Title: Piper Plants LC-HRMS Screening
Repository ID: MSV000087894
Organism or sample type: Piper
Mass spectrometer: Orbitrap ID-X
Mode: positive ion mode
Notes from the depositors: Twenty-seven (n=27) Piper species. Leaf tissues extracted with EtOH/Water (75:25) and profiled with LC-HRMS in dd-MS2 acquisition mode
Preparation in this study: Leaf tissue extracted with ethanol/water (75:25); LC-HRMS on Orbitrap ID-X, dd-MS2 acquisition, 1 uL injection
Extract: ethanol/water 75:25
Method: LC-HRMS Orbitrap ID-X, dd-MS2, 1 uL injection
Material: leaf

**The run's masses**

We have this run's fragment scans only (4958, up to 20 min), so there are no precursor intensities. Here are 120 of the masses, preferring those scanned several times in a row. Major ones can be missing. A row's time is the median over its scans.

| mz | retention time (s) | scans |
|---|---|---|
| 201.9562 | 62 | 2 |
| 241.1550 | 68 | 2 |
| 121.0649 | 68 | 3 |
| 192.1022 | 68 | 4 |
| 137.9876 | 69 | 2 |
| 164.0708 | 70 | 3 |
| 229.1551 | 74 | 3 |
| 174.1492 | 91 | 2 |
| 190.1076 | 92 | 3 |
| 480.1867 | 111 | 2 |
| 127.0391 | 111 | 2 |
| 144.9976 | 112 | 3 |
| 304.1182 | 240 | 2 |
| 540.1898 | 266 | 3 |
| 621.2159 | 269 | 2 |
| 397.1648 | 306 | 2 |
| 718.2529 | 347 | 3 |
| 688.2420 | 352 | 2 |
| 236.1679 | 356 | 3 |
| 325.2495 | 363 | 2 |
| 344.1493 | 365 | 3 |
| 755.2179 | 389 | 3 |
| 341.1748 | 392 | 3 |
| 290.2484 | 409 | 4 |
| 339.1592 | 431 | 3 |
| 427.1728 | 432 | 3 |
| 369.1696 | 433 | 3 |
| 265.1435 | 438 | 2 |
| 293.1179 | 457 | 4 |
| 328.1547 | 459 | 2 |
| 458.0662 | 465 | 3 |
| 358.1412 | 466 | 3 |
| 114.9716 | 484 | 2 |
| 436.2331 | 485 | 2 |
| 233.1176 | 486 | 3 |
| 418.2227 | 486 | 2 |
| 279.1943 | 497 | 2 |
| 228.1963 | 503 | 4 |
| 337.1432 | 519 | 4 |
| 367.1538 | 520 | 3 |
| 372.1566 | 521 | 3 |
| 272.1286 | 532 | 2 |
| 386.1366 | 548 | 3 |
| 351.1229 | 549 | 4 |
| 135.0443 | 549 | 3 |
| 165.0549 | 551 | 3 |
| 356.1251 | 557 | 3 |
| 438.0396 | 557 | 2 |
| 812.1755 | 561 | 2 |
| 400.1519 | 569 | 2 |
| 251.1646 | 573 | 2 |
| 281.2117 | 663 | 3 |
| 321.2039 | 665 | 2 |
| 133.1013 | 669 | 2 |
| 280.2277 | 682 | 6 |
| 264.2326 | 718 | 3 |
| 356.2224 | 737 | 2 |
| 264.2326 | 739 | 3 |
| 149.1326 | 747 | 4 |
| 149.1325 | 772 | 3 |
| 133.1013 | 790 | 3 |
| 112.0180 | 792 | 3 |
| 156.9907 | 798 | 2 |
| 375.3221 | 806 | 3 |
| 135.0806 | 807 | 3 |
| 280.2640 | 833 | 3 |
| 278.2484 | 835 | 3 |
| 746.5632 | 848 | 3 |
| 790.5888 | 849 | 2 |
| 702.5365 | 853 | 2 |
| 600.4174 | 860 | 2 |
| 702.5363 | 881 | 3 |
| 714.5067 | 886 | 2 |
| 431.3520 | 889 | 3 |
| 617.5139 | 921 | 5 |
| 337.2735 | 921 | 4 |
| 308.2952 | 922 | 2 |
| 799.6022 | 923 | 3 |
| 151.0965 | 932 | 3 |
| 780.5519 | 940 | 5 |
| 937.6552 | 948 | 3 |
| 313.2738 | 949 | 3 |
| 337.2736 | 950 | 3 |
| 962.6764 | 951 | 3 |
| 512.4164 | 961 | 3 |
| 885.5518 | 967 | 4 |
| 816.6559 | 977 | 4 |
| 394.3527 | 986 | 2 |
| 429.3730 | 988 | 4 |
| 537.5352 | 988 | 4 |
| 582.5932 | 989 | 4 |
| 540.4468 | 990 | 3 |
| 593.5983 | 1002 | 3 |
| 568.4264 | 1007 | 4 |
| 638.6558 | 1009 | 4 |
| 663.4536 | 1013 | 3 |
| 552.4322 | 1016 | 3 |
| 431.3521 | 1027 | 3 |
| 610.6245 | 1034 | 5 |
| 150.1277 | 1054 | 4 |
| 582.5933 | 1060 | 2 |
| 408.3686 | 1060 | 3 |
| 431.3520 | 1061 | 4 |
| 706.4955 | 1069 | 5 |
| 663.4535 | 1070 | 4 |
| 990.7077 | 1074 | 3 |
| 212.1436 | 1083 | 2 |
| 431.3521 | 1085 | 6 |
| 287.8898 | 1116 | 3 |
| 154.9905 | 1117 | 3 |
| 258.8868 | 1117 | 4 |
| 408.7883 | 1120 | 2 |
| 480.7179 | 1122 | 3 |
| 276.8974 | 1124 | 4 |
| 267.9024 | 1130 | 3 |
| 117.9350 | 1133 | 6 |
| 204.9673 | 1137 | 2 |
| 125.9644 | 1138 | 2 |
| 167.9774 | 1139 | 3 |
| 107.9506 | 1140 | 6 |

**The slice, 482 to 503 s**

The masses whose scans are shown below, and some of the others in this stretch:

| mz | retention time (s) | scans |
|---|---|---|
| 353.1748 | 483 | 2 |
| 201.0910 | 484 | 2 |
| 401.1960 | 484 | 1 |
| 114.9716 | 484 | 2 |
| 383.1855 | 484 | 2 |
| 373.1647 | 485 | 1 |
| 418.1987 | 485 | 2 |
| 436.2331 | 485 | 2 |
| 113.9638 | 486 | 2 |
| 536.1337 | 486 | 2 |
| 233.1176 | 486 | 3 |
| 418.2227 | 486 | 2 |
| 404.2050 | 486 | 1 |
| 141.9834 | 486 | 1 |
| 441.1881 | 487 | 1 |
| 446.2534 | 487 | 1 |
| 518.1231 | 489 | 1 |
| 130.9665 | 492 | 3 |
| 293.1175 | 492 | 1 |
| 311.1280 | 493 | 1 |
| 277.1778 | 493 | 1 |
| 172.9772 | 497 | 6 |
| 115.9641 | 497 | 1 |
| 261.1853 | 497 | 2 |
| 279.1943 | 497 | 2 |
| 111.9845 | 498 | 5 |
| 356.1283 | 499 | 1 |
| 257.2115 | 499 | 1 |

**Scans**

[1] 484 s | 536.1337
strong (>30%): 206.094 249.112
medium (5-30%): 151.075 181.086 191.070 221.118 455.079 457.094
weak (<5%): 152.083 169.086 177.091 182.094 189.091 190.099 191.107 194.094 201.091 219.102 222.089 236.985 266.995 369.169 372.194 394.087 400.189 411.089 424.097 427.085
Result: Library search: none. Formula candidates: C31H22NO8+, score 0.37; C23H26N3O10S+, score 0.11. By mass alone: 151.075 C9H11O2+.

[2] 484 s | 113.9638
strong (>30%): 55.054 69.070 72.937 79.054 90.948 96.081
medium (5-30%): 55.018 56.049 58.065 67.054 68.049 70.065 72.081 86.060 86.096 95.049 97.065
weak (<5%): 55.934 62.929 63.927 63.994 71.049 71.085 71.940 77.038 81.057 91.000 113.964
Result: Reads as iron adduct ion (FeC2H4NO+). This scan alone may not settle the call.

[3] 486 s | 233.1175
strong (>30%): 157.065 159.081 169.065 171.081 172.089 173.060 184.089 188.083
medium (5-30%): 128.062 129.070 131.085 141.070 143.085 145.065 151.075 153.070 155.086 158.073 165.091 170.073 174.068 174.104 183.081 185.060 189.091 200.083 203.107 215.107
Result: Composition C14H17O3+; not identified further.

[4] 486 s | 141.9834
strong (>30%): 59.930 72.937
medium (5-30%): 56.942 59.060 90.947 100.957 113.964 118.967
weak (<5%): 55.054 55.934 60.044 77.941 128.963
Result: Reads as inorganic or metal-containing ion.

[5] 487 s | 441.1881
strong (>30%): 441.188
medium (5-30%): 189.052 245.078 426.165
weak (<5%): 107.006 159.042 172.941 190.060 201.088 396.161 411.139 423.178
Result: Ion C23H30NaO7+, likely [M+Na]+ of C23H30O7; structure open.

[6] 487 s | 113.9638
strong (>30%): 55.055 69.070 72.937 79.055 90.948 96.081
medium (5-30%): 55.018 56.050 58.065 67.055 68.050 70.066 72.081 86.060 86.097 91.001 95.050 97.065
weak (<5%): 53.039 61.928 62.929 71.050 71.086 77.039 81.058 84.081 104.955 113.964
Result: Reads as iron adduct ion (FeC2H4NO+). This scan alone may not settle the call.

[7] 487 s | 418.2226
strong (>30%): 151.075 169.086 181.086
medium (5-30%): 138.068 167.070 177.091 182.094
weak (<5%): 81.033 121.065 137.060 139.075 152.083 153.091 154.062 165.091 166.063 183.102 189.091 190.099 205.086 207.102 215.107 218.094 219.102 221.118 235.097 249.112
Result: Composition C23H32NO6+; not identified further.

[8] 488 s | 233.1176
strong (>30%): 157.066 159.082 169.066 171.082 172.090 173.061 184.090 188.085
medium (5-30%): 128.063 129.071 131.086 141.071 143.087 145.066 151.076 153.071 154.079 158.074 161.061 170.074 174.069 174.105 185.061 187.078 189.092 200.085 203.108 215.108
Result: Composition C14H17O3+; not identified further. This scan alone may not settle the call.

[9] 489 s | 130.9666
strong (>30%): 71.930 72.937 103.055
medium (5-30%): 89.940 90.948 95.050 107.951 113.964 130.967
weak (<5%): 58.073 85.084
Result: Reads as inorganic or metal-containing ion.

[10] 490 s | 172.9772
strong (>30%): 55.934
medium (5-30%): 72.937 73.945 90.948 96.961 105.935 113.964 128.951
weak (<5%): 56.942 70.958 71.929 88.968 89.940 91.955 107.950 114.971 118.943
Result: Reads as inorganic or metal-containing ion.

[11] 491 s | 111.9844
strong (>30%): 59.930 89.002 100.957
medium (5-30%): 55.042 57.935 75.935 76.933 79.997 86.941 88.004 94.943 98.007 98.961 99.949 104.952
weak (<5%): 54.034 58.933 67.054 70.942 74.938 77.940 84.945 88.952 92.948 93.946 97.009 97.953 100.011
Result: Reads as inorganic or metal-containing ion.

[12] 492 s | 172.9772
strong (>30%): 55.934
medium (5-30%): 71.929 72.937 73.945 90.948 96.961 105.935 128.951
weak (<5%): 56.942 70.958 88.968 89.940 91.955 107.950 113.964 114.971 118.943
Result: Reads as inorganic or metal-containing ion.

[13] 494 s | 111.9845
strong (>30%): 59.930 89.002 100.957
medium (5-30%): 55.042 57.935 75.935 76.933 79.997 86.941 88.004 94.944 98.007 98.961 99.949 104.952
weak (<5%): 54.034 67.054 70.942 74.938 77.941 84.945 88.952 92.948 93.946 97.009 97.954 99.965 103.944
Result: Reads as inorganic or metal-containing ion.

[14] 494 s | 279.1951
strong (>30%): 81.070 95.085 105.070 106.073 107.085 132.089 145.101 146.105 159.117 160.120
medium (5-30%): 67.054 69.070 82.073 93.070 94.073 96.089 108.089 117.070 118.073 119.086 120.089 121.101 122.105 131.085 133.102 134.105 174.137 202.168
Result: Ion formula probably C17H27O3+. Another ion of the same compound would help confirm this. Much of the strong signal is not assigned to this ion.

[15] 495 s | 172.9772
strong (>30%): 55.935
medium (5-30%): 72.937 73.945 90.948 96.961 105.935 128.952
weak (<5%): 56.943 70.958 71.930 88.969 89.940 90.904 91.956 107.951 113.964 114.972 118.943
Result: Reads as inorganic or metal-containing ion.

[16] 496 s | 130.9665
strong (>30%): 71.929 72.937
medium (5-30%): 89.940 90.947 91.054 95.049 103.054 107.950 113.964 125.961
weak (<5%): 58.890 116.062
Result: Reads as inorganic or metal-containing ion.

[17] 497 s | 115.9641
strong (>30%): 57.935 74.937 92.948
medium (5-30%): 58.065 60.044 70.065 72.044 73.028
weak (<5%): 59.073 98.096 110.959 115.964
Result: Reads as nickel adduct ion (NiC2H4NO+).

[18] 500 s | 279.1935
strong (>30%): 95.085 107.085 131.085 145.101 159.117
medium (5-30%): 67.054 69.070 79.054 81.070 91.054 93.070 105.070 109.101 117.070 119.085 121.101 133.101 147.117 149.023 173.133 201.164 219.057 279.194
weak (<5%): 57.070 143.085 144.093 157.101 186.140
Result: Composition C15H28NaO3+; not identified further. Another ion of the same compound would help confirm this.

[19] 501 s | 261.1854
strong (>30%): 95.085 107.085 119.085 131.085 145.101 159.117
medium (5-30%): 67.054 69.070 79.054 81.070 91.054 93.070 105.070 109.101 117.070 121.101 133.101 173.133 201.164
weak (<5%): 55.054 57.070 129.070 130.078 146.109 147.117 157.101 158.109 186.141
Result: Peaks explained: 159.117 C12H15+, 145.101 C11H13+, 95.085 C7H11+. Composition C17H25O2+; not identified further. Class: Prenol lipids.

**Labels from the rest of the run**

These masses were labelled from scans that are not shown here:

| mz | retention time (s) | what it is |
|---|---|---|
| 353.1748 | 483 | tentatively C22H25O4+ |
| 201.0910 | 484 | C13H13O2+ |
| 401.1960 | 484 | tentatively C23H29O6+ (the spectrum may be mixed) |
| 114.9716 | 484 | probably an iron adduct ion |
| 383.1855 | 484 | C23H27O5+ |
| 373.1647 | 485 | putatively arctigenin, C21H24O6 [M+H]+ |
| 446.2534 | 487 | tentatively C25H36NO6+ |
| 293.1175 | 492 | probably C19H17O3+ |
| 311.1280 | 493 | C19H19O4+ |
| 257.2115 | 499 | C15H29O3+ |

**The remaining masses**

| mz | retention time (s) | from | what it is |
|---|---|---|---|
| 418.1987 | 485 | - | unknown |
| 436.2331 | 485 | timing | probably [M+NH4]+ of the molecule that gives 441.1881 (C23H30O7) |
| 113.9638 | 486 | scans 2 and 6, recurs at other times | probably an iron adduct ion (perhaps background, or a peak's tail) |
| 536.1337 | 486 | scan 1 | unknown |
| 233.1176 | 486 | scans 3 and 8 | C14H17O3+ |
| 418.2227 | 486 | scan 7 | C23H32NO6+ |
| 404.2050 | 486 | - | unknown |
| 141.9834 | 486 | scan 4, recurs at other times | probably an inorganic or metal-containing ion (perhaps background, or a peak's tail) |
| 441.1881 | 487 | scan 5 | probably C23H30O7 [M+Na]+ |
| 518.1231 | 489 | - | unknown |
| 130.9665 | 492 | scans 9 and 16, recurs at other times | probably an inorganic or metal-containing ion (perhaps background, or a peak's tail) |
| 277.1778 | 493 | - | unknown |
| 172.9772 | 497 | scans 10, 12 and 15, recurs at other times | probably an inorganic or metal-containing ion (perhaps background, or a peak's tail) |
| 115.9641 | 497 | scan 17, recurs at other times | probably a nickel adduct ion (perhaps background, or a peak's tail) |
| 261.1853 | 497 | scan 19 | C17H25O2+ |
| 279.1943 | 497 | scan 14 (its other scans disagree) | tentatively C17H27O3+ (the spectrum may be mixed) |
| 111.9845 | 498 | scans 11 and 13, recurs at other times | probably an inorganic or metal-containing ion (perhaps background, or a peak's tail) |
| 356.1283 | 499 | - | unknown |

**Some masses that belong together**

- At 487 s, 2 masses probably come from one molecule, C23H30O7: 441.1881 [M+Na]+ and 436.2331 [M+NH4]+.